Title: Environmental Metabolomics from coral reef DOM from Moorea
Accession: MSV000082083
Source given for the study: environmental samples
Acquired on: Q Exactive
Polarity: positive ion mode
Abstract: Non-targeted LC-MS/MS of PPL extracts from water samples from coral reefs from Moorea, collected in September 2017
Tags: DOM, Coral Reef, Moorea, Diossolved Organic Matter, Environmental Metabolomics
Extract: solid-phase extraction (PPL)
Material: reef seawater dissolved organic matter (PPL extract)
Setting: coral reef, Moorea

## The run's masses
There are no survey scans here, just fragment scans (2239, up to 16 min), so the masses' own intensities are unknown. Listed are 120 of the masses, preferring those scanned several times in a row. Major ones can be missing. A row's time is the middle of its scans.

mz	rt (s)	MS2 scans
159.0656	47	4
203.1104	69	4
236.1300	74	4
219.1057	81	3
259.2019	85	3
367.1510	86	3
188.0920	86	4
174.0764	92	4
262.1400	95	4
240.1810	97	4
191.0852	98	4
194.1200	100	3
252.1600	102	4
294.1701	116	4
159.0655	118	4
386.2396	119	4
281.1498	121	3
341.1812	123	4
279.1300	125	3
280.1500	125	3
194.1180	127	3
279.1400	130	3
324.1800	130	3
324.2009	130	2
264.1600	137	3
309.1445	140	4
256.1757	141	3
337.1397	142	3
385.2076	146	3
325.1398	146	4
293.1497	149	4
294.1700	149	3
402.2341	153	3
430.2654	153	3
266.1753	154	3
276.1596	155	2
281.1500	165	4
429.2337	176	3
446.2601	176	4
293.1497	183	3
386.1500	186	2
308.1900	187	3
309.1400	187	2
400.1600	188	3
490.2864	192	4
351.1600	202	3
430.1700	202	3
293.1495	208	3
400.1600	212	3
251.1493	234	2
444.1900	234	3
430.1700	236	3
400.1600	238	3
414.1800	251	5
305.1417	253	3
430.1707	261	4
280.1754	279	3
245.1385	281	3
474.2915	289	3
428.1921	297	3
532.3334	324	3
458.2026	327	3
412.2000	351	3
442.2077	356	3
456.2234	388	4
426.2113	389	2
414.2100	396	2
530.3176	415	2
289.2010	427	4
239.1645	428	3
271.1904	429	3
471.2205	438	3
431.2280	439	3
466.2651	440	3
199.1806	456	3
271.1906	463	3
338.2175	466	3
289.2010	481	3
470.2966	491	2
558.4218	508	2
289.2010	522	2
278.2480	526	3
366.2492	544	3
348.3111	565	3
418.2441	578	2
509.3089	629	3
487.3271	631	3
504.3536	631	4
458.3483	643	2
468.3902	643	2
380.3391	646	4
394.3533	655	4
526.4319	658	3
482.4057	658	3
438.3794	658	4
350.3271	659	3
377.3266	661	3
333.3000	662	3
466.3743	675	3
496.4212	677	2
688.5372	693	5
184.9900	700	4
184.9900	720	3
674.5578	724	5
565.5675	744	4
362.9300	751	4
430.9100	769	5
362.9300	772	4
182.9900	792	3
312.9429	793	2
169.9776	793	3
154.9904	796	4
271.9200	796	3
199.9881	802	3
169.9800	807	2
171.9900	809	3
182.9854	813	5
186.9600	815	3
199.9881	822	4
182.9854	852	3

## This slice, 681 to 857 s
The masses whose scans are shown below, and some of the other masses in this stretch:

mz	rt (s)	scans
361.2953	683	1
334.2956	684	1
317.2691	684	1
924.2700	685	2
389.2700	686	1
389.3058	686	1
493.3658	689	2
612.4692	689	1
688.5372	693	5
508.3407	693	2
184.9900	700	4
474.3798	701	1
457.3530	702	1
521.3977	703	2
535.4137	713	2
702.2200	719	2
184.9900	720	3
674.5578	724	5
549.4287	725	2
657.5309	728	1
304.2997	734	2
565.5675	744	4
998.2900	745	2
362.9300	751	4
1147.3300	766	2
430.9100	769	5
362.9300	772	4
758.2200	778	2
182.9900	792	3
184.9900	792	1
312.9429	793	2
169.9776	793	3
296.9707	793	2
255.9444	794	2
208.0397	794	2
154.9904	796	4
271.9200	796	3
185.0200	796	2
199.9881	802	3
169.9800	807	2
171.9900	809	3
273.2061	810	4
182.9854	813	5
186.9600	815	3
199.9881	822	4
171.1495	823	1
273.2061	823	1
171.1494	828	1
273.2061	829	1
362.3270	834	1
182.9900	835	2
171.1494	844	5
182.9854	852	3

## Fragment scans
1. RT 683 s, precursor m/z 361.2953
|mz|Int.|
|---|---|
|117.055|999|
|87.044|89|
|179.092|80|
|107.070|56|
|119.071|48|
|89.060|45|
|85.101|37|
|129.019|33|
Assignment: Likely formula C20H40O5 ([M+H]+, ion C20H41O5+). (p = 0.97).
Assigned peaks:
  m/z 179.092 C7H15O5+
  m/z 119.071 C5H11O3+
  m/z 117.055 C5H9O3+
  m/z 107.070 C4H11O3+
  m/z 87.044 C4H7O2+

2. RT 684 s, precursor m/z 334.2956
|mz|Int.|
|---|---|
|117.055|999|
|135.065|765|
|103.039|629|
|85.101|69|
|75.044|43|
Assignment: Likely formula C18H36O4 ([M+NH4]+, ion C18H40NO4+). (p = 0.96).
Chance of each structure for C18H36O4 [M+NH4]+:
  methyl 2-(2-tridecoxyethoxy)acetate, CCCCCCCCCCCCCOCCOCC(=O)OC 0.42
  other 0.58
Assigned peaks:
  m/z 135.065 C5H11O4+
  m/z 117.055 C5H9O3+
  m/z 103.039 C4H7O3+
  m/z 85.101 C6H13+
  m/z 75.044 C3H7O2+

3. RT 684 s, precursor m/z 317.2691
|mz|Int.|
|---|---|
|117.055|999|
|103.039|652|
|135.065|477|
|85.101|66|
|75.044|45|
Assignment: Appears at about the same time as scan 2, and together they fit one molecule, C18H36O4, as [M+NH4]+ there and [M+H]+ here. The ion is then C18H37O4+.
Assigned peaks:
  m/z 135.065 C5H11O4+
  m/z 117.055 C5H9O3+
  m/z 103.039 C4H7O3+
  m/z 85.101 C6H13+
  m/z 75.044 C3H7O2+

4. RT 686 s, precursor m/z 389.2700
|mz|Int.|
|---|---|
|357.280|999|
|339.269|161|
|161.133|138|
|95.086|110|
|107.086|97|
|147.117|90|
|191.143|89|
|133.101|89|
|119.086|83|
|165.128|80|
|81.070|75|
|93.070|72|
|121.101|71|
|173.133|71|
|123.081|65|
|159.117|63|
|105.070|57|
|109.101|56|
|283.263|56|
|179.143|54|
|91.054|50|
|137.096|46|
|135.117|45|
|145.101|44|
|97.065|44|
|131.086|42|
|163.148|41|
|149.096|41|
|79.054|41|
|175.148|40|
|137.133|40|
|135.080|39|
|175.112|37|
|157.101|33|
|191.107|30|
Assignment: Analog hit: ChenoDeoxyCholic acid | CC(CCC(=O)O)C1CCC2C3C(O)CC4CC(O)CCC4(C)C3CCC12C | [M+H-H2O]+ | delta +13.9793 | +O -H2. Ion formula C24H37O4+. The formula is firmer than the structure.
Assigned peaks:
  m/z 191.107 C12H15O2+
  m/z 175.148 C13H19+
  m/z 175.112 C12H15O+
  m/z 173.133 C13H17+
  m/z 163.148 C12H19+
  m/z 161.133 C12H17+
  m/z 159.117 C12H15+
  m/z 157.101 C12H13+
  m/z 149.096 C10H13O+
  m/z 147.117 C11H15+
  m/z 145.101 C11H13+
  m/z 137.096 C9H13O+
  m/z 135.117 C10H15+
  m/z 135.080 C9H11O+
  m/z 133.101 C10H13+
  m/z 131.086 C10H11+
  m/z 123.081 C8H11O+
  m/z 121.101 C9H13+
  m/z 119.086 C9H11+
  m/z 109.101 C8H13+
  m/z 107.086 C8H11+
  m/z 105.070 C8H9+
  m/z 97.065 C6H9O+
  m/z 95.086 C7H11+
  m/z 93.070 C7H9+
  m/z 91.054 C7H7+
  m/z 81.070 C6H9+
  m/z 79.054 C6H7+

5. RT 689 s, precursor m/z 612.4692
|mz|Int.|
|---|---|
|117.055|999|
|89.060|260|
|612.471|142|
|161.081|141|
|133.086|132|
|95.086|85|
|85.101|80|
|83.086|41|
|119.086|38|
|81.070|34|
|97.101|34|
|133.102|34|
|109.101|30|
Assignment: Likely formula C31H62O10 ([M+NH4]+, ion C31H66NO10+). (p = 0.96). Likely class: Carboxylic acids and derivatives.
Chance of each structure for C31H62O10 [M+NH4]+:
  CCCCCCCCCCCCCCOCCOCCOCCOCCOCCOCCOCCOCC(=O)OC (in silico) 0.20
  other 0.80
Assigned peaks:
  m/z 612.471 C31H66NO10+ precursor
  m/z 161.081 C7H13O4+
  m/z 133.086 C6H13O3+
  m/z 117.055 C5H9O3+
  m/z 95.086 C7H11+
  m/z 89.060 C4H9O2+
  m/z 85.101 C6H13+
  m/z 83.086 C6H11+

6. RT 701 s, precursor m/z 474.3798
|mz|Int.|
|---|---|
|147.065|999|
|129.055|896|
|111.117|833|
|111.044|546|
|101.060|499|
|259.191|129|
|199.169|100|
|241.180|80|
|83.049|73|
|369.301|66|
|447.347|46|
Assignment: Ion formula probably C26H52NO6+. (p = 0.83). Likely class: Fatty Acyls.
Assigned peaks:
  m/z 369.301 C22H41O4+
  m/z 259.191 C14H27O4+
  m/z 241.180 C14H25O3+
  m/z 199.169 C12H23O2+
  m/z 147.065 C6H11O4+
  m/z 129.055 C6H9O3+
  m/z 111.117 C8H15+
  m/z 111.044 C6H7O2+
  m/z 101.060 C5H9O2+
  m/z 83.049 C5H7O+

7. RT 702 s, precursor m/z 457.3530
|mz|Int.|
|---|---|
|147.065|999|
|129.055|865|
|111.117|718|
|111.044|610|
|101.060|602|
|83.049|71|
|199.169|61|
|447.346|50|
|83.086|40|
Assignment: Likely formula C26H48O6 ([M+H]+, ion C26H49O6+). (p = 0.78). Likely class: Fatty Acyls.
Assigned peaks:
  m/z 199.169 C12H23O2+
  m/z 147.065 C6H11O4+
  m/z 129.055 C6H9O3+
  m/z 111.117 C8H15+
  m/z 111.044 C6H7O2+
  m/z 101.060 C5H9O2+
  m/z 83.049 C5H7O+

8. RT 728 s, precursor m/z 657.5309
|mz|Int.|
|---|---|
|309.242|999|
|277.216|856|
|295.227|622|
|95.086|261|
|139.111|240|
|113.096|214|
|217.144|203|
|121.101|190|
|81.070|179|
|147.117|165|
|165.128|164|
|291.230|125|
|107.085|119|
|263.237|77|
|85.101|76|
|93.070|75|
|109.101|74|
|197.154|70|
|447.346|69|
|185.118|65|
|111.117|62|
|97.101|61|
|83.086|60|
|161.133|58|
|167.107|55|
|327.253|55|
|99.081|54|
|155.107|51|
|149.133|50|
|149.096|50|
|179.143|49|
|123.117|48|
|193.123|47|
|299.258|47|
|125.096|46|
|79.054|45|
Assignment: Ion formula probably C38H73O8+. (p = 0.57).
Assigned peaks:
  m/z 327.253 C19H35O4+
  m/z 309.242 C19H33O3+
  m/z 299.258 C18H35O3+
  m/z 295.227 C18H31O3+
  m/z 277.216 C18H29O2+
  m/z 263.237 C18H31O+
  m/z 217.144 C11H21O4+
  m/z 197.154 C12H21O2+
  m/z 193.123 C12H17O2+
  m/z 185.118 C10H17O3+
  m/z 179.143 C12H19O+
  m/z 167.107 C10H15O2+
  m/z 165.128 C11H17O+
  m/z 161.133 C12H17+
  m/z 155.107 C9H15O2+
  m/z 149.133 C11H17+
  m/z 149.096 C10H13O+
  m/z 147.117 C11H15+
  m/z 139.111 C9H15O+
  m/z 125.096 C8H13O+
  m/z 123.117 C9H15+
  m/z 121.101 C9H13+
  m/z 113.096 C7H13O+
  m/z 111.117 C8H15+
  m/z 109.101 C8H13+
  m/z 107.085 C8H11+
  m/z 99.081 C6H11O+
  m/z 97.101 C7H13+
  m/z 95.086 C7H11+
  m/z 93.070 C7H9+
  m/z 85.101 C6H13+
  m/z 83.086 C6H11+
  m/z 81.070 C6H9+
  m/z 79.054 C6H7+

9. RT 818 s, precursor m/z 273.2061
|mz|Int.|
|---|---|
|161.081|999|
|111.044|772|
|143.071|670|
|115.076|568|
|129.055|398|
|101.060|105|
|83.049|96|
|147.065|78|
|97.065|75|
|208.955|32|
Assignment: Likely formula C15H28O4 ([M+H]+, ion C15H29O4+). (p = 0.99). Likely class: Fatty Acyls.
Assigned peaks:
  m/z 161.081 C7H13O4+
  m/z 147.065 C6H11O4+
  m/z 143.071 C7H11O3+
  m/z 129.055 C6H9O3+
  m/z 115.076 C6H11O2+
  m/z 111.044 C6H7O2+
  m/z 101.060 C5H9O2+
  m/z 97.065 C6H9O+
  m/z 83.049 C5H7O+

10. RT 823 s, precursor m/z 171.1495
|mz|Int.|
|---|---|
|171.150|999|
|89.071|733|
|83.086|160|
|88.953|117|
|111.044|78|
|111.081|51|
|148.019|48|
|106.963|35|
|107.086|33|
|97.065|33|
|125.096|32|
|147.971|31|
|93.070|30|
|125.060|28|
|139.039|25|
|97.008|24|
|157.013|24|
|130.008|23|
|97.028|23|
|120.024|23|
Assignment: Likely formula C9H18N2O ([M+H]+, ion C9H19N2O+). (p = 0.96).
Assigned peaks:
  m/z 171.150 C9H19N2O+ precursor
  m/z 125.096 C8H13O+ (loss of CH6N2)
  m/z 111.081 C7H11O+ (loss of C2H8N2)
  m/z 107.086 C8H11+
  m/z 97.065 C6H9O+ (loss of C3H10N2)
  m/z 93.070 C7H9+
  m/z 89.071 C3H9N2O+ (loss of C6H10)
  m/z 83.086 C6H11+ (loss of C3H8N2O)

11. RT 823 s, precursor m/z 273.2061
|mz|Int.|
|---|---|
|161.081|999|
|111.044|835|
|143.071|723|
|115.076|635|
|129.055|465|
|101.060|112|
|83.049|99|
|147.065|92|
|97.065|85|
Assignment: Likely formula C15H28O4 ([M+H]+, ion C15H29O4+). (p = 0.99).
Assigned peaks:
  m/z 161.081 C7H13O4+
  m/z 147.065 C6H11O4+
  m/z 143.071 C7H11O3+
  m/z 129.055 C6H9O3+
  m/z 115.076 C6H11O2+
  m/z 111.044 C6H7O2+
  m/z 101.060 C5H9O2+
  m/z 97.065 C6H9O+
  m/z 83.049 C5H7O+

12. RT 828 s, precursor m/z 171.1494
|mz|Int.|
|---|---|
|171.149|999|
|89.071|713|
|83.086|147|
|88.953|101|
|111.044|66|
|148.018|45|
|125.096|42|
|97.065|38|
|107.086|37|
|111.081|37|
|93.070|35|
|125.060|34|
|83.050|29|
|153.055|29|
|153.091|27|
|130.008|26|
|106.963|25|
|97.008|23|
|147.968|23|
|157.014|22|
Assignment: Likely formula C9H18N2O ([M+H]+, ion C9H19N2O+). (p = 0.96).
Assigned peaks:
  m/z 171.149 C9H19N2O+ precursor
  m/z 125.096 C8H13O+ (loss of CH6N2)
  m/z 111.081 C7H11O+ (loss of C2H8N2)
  m/z 107.086 C8H11+
  m/z 97.065 C6H9O+ (loss of C3H10N2)
  m/z 93.070 C7H9+
  m/z 89.071 C3H9N2O+ (loss of C6H10)
  m/z 83.086 C6H11+ (loss of C3H8N2O)
  m/z 83.050 C5H7O+ (loss of C4H12N2)

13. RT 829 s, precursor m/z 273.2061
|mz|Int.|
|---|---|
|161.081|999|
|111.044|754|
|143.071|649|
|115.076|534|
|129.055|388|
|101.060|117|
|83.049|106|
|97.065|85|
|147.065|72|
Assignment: Likely formula C15H28O4 ([M+H]+, ion C15H29O4+). (p = 0.99). Likely class: Fatty Acyls.
Assigned peaks:
  m/z 161.081 C7H13O4+
  m/z 147.065 C6H11O4+
  m/z 143.071 C7H11O3+
  m/z 129.055 C6H9O3+
  m/z 115.076 C6H11O2+
  m/z 111.044 C6H7O2+
  m/z 101.060 C5H9O2+
  m/z 97.065 C6H9O+
  m/z 83.049 C5H7O+

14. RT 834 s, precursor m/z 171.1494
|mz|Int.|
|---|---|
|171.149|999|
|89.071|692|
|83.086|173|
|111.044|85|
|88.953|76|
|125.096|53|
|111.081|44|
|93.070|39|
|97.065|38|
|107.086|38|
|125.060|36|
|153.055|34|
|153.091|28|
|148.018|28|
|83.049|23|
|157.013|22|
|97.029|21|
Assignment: Likely formula C9H18N2O ([M+H]+, ion C9H19N2O+). (p = 0.96).
Assigned peaks:
  m/z 171.149 C9H19N2O+ precursor
  m/z 125.096 C8H13O+ (loss of CH6N2)
  m/z 111.081 C7H11O+ (loss of C2H8N2)
  m/z 107.086 C8H11+
  m/z 97.065 C6H9O+ (loss of C3H10N2)
  m/z 93.070 C7H9+
  m/z 89.071 C3H9N2O+ (loss of C6H10)
  m/z 83.086 C6H11+ (loss of C3H8N2O)

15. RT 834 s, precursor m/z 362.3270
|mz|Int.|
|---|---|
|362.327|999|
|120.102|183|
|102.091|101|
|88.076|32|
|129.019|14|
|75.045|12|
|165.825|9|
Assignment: Ion formula probably C20H44NO4+. (p = 0.79).
Assigned peaks:
  m/z 362.327 C20H44NO4+ precursor
  m/z 120.102 C5H14NO2+
  m/z 102.091 C5H12NO+
  m/z 88.076 C4H10NO+
  m/z 75.045 C3H7O2+

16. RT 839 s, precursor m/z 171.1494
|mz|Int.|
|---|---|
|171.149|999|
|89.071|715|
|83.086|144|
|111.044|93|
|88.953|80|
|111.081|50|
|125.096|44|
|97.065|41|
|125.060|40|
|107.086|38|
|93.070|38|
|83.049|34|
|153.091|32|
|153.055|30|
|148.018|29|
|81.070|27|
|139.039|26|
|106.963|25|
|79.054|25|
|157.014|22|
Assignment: Likely formula C9H18N2O ([M+H]+, ion C9H19N2O+). (p = 0.96).
Assigned peaks:
  m/z 171.149 C9H19N2O+ precursor
  m/z 125.096 C8H13O+ (loss of CH6N2)
  m/z 111.081 C7H11O+ (loss of C2H8N2)
  m/z 107.086 C8H11+
  m/z 97.065 C6H9O+ (loss of C3H10N2)
  m/z 93.070 C7H9+
  m/z 89.071 C3H9N2O+ (loss of C6H10)
  m/z 83.086 C6H11+ (loss of C3H8N2O)
  m/z 83.049 C5H7O+ (loss of C4H12N2)

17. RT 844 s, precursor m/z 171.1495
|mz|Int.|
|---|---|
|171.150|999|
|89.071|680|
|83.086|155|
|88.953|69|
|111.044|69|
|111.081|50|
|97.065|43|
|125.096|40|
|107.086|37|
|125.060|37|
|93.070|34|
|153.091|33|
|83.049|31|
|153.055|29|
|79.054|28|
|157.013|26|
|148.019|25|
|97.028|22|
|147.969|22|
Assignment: Likely formula C9H18N2O ([M+H]+, ion C9H19N2O+). (p = 0.96).
Assigned peaks:
  m/z 171.150 C9H19N2O+ precursor
  m/z 125.096 C8H13O+ (loss of CH6N2)
  m/z 111.081 C7H11O+ (loss of C2H8N2)
  m/z 107.086 C8H11+
  m/z 97.065 C6H9O+ (loss of C3H10N2)
  m/z 93.070 C7H9+
  m/z 89.071 C3H9N2O+ (loss of C6H10)
  m/z 83.086 C6H11+ (loss of C3H8N2O)
  m/z 83.049 C5H7O+ (loss of C4H12N2)
  m/z 79.054 C6H7+

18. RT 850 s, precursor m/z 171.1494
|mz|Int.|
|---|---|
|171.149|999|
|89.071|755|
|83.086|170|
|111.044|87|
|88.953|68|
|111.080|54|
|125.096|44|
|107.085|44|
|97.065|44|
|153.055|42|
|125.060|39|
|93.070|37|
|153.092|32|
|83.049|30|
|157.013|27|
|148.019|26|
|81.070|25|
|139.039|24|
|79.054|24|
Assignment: Likely formula C9H18N2O ([M+H]+, ion C9H19N2O+). (p = 0.96).
Assigned peaks:
  m/z 171.149 C9H19N2O+ precursor
  m/z 125.096 C8H13O+ (loss of CH6N2)
  m/z 111.080 C7H11O+ (loss of C2H8N2)
  m/z 107.085 C8H11+
  m/z 97.065 C6H9O+ (loss of C3H10N2)
  m/z 93.070 C7H9+
  m/z 89.071 C3H9N2O+ (loss of C6H10)
  m/z 83.086 C6H11+ (loss of C3H8N2O)

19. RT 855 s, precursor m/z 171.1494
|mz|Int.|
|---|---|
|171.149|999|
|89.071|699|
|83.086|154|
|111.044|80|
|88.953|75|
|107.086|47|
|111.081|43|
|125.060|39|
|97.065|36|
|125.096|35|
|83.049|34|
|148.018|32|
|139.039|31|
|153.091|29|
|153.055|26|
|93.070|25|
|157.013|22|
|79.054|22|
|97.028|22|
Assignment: Likely formula C9H18N2O ([M+H]+, ion C9H19N2O+). (p = 0.96).
Assigned peaks:
  m/z 171.149 C9H19N2O+ precursor
  m/z 125.096 C8H13O+ (loss of CH6N2)
  m/z 111.081 C7H11O+ (loss of C2H8N2)
  m/z 107.086 C8H11+
  m/z 97.065 C6H9O+ (loss of C3H10N2)
  m/z 89.071 C3H9N2O+ (loss of C6H10)
  m/z 83.086 C6H11+ (loss of C3H8N2O)
  m/z 83.049 C5H7O+ (loss of C4H12N2)

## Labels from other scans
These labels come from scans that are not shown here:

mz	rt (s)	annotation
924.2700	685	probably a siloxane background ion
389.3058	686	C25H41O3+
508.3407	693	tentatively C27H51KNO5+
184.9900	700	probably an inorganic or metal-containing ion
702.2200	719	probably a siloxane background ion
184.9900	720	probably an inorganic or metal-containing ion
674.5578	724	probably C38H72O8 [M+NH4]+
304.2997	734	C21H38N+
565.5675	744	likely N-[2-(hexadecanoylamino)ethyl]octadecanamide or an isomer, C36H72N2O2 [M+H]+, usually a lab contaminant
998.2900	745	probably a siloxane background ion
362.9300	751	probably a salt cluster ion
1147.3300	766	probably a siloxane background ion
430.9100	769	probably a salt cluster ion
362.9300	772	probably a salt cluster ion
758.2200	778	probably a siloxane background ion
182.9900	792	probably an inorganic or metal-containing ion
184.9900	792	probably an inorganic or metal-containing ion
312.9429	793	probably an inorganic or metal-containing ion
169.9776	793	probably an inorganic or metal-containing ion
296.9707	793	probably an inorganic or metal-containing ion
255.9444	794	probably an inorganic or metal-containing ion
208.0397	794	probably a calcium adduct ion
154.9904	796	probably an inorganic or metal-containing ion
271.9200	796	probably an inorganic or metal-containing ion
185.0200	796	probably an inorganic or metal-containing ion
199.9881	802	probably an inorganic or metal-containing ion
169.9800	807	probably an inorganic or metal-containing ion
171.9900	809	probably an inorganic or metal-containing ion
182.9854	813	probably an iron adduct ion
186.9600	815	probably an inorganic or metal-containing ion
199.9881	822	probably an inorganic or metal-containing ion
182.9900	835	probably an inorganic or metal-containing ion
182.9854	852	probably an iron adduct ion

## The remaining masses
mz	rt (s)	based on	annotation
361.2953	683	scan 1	probably C20H40O5 [M+H]+
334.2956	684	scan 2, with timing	probably [M+NH4]+ of the molecule that gives 317.2691 (C18H36O4)
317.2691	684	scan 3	probably C18H36O4 [M+H]+
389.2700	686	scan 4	C24H37O4+
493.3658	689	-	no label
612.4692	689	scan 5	probably C31H62O10 [M+NH4]+
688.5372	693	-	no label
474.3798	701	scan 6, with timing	probably [M+NH4]+ of the molecule that gives 457.3530 (C26H48O6)
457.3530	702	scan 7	probably C26H48O6 [M+H]+
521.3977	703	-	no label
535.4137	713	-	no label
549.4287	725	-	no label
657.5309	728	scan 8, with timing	probably [M+H]+ of the molecule that gives 674.5578 (C38H72O8)
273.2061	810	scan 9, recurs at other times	probably C15H28O4 [M+H]+ (perhaps background, or a peak's tail)
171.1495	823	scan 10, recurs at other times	probably C9H18N2O [M+H]+ (perhaps background, or a peak's tail)
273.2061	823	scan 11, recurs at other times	probably C15H28O4 [M+H]+ (perhaps background, or a peak's tail)
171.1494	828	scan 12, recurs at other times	probably C9H18N2O [M+H]+ (perhaps background, or a peak's tail)
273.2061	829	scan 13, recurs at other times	probably C15H28O4 [M+H]+ (perhaps background, or a peak's tail)
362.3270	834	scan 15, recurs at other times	tentatively C20H44NO4+ (perhaps background, or a peak's tail)
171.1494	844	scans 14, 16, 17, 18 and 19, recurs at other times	probably C9H18N2O [M+H]+ (perhaps background, or a peak's tail)

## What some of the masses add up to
- At 684 s, 2 masses probably come from one molecule, C18H36O4: 317.2691 [M+H]+ and 334.2956 [M+NH4]+.
- At 702 s, 2 masses probably come from one molecule, C26H48O6: 457.3530 [M+H]+ and 474.3798 [M+NH4]+.
- At 724 s, 2 masses probably come from one molecule, C38H72O8: 674.5578 [M+NH4]+ and 657.5309 [M+H]+.